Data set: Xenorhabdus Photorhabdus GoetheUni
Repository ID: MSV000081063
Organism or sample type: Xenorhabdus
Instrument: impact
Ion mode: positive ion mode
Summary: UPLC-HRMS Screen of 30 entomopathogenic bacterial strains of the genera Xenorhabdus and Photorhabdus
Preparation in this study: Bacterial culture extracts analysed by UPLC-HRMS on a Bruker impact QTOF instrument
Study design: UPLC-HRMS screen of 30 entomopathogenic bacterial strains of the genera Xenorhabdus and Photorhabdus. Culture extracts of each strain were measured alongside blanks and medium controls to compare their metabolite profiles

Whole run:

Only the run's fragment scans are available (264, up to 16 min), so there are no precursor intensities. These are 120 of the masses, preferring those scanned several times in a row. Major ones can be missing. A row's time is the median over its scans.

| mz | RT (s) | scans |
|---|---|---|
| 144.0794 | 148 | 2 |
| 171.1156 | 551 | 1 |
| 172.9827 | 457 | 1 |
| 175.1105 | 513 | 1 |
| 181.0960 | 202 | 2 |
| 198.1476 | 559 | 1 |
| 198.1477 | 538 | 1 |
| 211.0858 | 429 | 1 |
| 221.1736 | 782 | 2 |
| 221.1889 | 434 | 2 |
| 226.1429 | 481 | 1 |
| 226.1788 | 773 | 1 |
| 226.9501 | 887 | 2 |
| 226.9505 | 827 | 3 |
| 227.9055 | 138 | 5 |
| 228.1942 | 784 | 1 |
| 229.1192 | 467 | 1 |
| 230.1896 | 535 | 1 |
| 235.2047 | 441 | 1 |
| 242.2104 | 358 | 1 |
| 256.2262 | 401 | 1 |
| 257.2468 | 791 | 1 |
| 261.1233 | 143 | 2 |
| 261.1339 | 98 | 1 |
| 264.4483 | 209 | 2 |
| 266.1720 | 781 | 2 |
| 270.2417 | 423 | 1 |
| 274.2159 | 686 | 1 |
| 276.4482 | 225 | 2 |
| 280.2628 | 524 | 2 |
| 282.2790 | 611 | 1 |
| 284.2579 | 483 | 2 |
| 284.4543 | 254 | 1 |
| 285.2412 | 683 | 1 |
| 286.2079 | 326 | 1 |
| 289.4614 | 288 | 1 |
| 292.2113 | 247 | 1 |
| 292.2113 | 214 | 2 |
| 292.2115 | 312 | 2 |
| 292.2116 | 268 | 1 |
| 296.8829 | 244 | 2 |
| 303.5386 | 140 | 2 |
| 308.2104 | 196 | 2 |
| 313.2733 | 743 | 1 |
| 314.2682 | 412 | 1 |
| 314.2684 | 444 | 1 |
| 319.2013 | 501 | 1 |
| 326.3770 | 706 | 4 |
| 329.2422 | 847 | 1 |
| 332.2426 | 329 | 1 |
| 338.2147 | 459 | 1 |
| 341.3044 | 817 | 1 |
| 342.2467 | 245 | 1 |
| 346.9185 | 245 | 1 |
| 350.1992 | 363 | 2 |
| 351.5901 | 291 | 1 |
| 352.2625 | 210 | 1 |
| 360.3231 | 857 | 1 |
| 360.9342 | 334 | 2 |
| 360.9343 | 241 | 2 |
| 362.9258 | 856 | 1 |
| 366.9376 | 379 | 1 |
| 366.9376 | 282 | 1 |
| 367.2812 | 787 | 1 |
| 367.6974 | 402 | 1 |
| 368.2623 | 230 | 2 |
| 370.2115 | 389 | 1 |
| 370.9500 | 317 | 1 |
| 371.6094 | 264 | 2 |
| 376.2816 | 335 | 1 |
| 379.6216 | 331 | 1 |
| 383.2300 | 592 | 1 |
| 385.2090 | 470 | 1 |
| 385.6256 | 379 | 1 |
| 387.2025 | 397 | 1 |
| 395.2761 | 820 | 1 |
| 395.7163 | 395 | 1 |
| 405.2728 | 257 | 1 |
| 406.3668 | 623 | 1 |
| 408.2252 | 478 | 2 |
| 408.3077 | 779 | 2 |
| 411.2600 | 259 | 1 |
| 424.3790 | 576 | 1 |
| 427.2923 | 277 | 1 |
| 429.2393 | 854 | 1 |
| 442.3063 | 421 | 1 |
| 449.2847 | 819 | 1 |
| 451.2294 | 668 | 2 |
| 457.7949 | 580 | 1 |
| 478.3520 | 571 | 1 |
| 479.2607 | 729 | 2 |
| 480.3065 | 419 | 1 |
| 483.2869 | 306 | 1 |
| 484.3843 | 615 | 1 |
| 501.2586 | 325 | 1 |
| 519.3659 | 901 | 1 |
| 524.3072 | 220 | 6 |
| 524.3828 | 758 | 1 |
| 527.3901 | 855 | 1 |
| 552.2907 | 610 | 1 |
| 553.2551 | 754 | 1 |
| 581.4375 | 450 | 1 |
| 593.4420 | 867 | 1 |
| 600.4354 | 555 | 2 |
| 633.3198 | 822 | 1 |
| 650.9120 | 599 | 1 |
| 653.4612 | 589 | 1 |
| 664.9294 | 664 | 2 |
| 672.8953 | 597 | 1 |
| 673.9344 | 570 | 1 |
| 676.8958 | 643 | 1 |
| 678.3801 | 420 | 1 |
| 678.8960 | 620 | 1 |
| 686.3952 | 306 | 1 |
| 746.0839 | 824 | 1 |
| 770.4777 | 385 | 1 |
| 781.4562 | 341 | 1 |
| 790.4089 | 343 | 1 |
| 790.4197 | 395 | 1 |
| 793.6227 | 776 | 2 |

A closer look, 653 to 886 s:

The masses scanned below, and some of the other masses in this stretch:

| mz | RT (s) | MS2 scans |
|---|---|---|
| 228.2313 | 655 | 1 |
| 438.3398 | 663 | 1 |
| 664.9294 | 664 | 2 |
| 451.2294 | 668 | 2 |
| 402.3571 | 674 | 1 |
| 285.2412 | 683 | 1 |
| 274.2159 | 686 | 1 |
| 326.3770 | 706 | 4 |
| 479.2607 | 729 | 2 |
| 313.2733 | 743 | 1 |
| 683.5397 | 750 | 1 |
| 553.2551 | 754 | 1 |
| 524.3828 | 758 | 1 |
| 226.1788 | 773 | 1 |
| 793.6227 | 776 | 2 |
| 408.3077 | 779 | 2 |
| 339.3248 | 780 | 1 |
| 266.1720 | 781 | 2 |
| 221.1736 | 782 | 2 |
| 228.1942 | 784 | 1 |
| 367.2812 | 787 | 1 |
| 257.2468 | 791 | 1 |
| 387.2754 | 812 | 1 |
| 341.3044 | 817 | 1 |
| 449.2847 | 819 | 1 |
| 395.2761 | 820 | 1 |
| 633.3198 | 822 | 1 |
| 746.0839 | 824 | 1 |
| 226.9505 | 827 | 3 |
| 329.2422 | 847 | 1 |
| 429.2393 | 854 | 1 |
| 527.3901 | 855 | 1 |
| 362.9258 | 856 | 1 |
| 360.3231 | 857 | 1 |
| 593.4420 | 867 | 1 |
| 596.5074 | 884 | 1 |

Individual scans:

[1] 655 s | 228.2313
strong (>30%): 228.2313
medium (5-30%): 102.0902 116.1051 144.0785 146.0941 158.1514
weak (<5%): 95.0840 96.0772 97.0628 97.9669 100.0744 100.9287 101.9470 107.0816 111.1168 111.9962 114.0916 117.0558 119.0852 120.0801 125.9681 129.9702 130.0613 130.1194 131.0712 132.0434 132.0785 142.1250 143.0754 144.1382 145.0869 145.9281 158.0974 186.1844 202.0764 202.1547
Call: Ion formula probably C14H30NO+. A better scan would help confirm this.
Peaks:
  228.2313: precursor
  186.1844: C11H24NO+ (loss of C3H6)
  158.1514: C9H20NO+ (loss of C5H10)
  144.1382: C8H18NO+ (loss of C6H12)
  116.1051: C6H14NO+
  114.0916: C6H12NO+
  111.1168: C8H15+
  102.0902: C5H12NO+
  100.0744: C5H10NO+
  97.0628: C6H9O+
  95.0840: C7H11+
Chance of each structure for C14H29NO [M+H]+:
  Tetradecanamide, CCCCCCCCCCCCCC(N)=O, p=0.18
  something else, p=0.82

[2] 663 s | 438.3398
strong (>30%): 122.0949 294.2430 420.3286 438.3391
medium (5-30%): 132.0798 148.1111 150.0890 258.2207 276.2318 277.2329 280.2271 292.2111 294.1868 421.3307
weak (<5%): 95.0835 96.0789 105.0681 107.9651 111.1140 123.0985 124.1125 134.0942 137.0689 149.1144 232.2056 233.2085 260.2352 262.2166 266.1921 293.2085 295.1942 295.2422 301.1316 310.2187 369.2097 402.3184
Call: Neutral losses: H2O to 420.3286. Low-mass fragments fit 148.1111 C10H14N+. No formula scored well. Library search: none.

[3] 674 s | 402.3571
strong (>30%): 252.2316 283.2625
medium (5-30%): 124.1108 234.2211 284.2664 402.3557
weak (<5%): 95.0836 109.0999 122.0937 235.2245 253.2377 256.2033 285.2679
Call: [M]+ of C23H48NO4; a weak lead is 2-hexadecanoyloxyethyl-bis(2-hydroxyethyl)-methylazanium, CCCCCCCCCCCCCCCC(=O)OCC[N+](C)(CCO)CCO or something close to it. A better scan would help confirm this.
Peaks:
  402.3557: precursor
  283.2625: C18H35O2+
  124.1108: C8H14N+
  95.0836: C7H11+

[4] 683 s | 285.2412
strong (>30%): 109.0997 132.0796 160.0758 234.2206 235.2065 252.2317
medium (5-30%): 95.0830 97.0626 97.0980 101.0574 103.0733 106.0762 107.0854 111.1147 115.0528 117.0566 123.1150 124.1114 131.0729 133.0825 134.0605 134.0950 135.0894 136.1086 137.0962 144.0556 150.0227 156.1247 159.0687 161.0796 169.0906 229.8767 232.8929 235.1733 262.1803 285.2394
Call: Ion formula probably C17H33O3+. A better scan would help confirm this.

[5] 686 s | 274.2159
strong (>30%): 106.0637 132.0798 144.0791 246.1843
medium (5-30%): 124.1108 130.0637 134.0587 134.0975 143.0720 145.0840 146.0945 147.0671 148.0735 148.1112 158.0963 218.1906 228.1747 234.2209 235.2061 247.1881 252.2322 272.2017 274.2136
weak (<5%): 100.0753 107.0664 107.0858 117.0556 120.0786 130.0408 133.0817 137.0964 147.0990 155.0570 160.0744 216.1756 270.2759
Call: Ion formula probably C18H28NO+.
Peaks:
  274.2136: precursor
  246.1843: C16H24NO+ (loss of C2H4)
  235.2061: C16H27O+ (loss of C2HN)
  228.1747: C16H22N+ (loss of C2H6O)
  218.1906: C15H24N+ (loss of C3H4O)
  160.0744: C10H10NO+
  158.0963: C11H12N+
  148.1112: C10H14N+
  148.0735: C9H10NO+
  146.0945: C10H12N+
  144.0791: C10H10N+
  134.0587: C8H8NO+
  132.0798: C9H10N+
  130.0637: C9H8N+
  124.1108: C8H14N+
  120.0786: C8H10N+
  106.0637: C7H8N+

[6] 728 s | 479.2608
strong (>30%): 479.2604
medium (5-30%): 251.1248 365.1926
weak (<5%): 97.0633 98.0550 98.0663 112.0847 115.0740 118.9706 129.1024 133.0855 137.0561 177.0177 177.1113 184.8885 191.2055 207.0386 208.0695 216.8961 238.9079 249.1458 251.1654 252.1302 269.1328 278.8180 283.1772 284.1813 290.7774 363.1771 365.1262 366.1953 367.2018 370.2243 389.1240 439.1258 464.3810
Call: Ion formula probably C24H40NaO8+. This ion alone may not settle the call.
Peaks:
  479.2604: precursor
  367.2018: C18H32NaO6+
  363.1771: C18H28NaO6+
  177.1113: C8H17O4+
  137.0561: C6H10NaO2+
  133.0855: C6H13O3+
  115.0740: C6H11O2+

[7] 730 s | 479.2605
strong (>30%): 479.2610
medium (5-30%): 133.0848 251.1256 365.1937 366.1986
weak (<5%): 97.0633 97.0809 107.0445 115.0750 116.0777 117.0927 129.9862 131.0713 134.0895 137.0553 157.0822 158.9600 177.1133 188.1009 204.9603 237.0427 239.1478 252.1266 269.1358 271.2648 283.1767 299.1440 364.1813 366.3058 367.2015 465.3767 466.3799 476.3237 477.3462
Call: Ion formula probably C24H40NaO8+. This ion alone may not settle the call.
Peaks:
  479.2610: precursor
  137.0553: C6H10NaO2+
  133.0848: C6H13O3+
  115.0750: C6H11O2+
  97.0633: C6H9O+

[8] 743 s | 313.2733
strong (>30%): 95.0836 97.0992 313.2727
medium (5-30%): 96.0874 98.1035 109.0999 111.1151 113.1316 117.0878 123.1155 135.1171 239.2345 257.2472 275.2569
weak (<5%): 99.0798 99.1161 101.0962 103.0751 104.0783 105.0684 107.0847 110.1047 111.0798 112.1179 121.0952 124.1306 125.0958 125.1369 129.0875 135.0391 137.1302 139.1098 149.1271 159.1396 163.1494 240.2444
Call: Tentatively the lipid MG 16:0 (C19H38O4, [M+H-H2O]+).
Peaks:
  313.2727: precursor
  275.2569: C16H35O3+ (loss of C3H2)
  257.2472: C16H33O2+ (loss of C3H4O)
  239.2345: C16H31O+ (loss of C3H6O2)
  137.1302: C10H17+
  135.1171: C10H15+
  123.1155: C9H15+
  113.1316: C8H17+
  111.1151: C8H15+
  109.0999: C8H13+
  105.0684: C8H9+
  103.0751: C5H11O2+
  99.0798: C6H11O+
  97.0992: C7H13+
  95.0836: C7H11+

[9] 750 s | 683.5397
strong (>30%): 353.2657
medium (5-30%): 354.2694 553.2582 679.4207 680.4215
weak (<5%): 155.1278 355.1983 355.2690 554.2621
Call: Composition C38H76NaO8+; not identified further.

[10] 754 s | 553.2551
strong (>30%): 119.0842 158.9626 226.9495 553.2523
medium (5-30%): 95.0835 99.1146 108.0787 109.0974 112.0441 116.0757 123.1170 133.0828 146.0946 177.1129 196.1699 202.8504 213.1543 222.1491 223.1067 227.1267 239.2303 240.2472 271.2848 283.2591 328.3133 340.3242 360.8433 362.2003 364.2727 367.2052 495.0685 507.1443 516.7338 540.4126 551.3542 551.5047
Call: Low-mass fragments fit 123.1170 C9H15+, 99.1146 C7H15+. No formula scored well. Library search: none.

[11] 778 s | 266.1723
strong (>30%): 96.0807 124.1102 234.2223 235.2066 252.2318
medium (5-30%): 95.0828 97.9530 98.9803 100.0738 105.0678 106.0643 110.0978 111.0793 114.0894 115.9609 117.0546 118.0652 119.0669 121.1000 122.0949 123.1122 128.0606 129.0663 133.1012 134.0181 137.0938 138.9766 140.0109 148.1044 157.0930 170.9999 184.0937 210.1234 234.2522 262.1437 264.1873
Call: Low-mass fragments fit 96.0807 C6H10N+. No formula scored well. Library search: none.

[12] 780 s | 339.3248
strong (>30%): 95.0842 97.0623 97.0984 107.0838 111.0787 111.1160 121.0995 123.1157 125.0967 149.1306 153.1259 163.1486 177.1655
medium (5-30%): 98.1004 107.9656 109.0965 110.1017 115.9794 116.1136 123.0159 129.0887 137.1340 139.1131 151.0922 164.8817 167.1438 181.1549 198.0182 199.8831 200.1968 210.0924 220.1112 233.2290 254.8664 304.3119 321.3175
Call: Composition C22H43O2+; not identified further.
Peaks:
  181.1549: C12H21O+
  153.1259: C10H17O+
  149.1306: C11H17+
  125.0967: C8H13O+
  123.1157: C9H15+
  121.0995: C9H13+
  111.1160: C8H15+
  111.0787: C7H11O+
  107.0838: C8H11+
  97.0623: C6H9O+
  95.0842: C7H11+

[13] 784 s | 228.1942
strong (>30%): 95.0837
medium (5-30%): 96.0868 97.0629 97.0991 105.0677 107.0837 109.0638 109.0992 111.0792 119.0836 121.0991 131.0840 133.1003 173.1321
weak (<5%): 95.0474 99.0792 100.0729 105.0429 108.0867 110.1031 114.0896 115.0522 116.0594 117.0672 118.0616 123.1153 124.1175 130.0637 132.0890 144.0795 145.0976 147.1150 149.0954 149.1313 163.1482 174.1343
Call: Composition C13H26NO2+; not identified further.
Peaks:
  149.1313: C11H17+
  133.1003: C10H13+
  121.0991: C9H13+
  119.0836: C9H11+
  117.0672: C9H9+
  111.0792: C7H11O+
  109.0992: C8H13+
  109.0638: C7H9O+
  107.0837: C8H11+
  105.0677: C8H9+
  97.0991: C7H13+
  97.0629: C6H9O+
  95.0837: C7H11+
  95.0474: C6H7O+

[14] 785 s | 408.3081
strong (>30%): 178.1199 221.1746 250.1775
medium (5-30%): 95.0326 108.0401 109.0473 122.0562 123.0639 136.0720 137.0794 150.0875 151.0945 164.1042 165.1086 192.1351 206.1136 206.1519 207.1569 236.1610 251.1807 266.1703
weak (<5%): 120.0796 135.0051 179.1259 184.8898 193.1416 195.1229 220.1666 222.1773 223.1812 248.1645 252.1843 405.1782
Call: Ranked ion formulas (unconfirmed): C24H42NO4+, score 0.72. If C24H42NO4+: fragment formulas: 266.1703 C15H24NO3+, 250.1775 C15H24NO2+, 236.1610 C14H22NO2+, 221.1746 C11H25O4+, 206.1519 C13H20NO+, 206.1136 C12H16NO2+, 192.1351 C12H18NO+, 178.1199 C11H16NO+, 164.1042 C10H14NO+, 151.0945 C6H15O4+, 137.0794 C5H13O4+, 123.0639 C4H11O4+, 109.0473 C3H9O4+, 95.0326 C2H7O4+. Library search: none.

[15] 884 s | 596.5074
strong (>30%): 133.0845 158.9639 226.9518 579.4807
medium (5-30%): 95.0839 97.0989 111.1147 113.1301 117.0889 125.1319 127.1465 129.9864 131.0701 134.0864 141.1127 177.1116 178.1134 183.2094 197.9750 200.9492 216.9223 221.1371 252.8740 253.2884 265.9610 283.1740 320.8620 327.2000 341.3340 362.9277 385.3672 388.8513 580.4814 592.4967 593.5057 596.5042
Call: Likely formula C32H66O8 ([M+NH4]+, ion C32H70NO8+). Likely class: Organooxygen compounds.
Peaks:
  596.5042: precursor
  579.4807: C32H67O8+ (loss of NH3)
  327.2000: C14H31O8+
  283.1740: C12H27O7+
  253.2884: C18H37+
  183.2094: C13H27+
  131.0701: C6H11O3+
  127.1465: C9H19+
  125.1319: C9H17+
  117.0889: C6H13O2+
  113.1301: C8H17+
  111.1147: C8H15+
  97.0989: C7H13+
  95.0839: C7H11+
Chance of each structure for C32H66O8 [M+NH4]+:
  CCCCCCCCCCCCCCCCCCOCCOCCOCCOCCOCCOCCOCCO, p=0.39
  something else, p=0.61

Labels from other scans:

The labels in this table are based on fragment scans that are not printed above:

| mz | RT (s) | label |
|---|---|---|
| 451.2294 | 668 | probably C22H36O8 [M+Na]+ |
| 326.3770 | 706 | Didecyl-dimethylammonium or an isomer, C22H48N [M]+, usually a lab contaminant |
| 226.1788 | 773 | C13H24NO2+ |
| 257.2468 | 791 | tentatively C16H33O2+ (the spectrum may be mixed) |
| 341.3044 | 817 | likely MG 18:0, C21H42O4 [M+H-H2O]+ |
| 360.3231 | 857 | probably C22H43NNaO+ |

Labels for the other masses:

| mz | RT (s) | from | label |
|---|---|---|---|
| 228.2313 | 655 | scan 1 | tentatively C14H30NO+ |
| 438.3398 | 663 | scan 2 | not assigned |
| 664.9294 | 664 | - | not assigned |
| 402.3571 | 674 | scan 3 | tentatively 2-hexadecanoyloxyethyl-bis(2-hydroxyethyl)-methylazanium or an isomer, C23H48NO4 [M]+, usually a lab contaminant |
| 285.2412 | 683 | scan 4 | tentatively C17H33O3+ |
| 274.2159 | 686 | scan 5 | tentatively C18H28NO+ |
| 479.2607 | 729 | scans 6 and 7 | tentatively C24H40NaO8+ |
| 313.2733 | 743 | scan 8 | tentatively MG 16:0, C19H38O4 [M+H-H2O]+ |
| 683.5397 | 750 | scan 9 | C38H76NaO8+ |
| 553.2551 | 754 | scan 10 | not assigned |
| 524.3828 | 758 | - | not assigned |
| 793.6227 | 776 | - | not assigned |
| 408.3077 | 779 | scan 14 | not assigned |
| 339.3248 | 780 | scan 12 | C22H43O2+ |
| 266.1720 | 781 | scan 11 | not assigned |
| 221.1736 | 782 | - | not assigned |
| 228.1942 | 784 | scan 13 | C13H26NO2+ |
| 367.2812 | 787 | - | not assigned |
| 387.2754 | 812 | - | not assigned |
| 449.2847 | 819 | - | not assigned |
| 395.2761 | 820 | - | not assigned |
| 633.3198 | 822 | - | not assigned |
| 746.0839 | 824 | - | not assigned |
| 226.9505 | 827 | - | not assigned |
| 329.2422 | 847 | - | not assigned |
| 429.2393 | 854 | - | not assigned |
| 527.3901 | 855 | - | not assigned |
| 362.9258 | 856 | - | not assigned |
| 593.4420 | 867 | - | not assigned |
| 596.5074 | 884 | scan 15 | probably C32H66O8 [M+NH4]+ |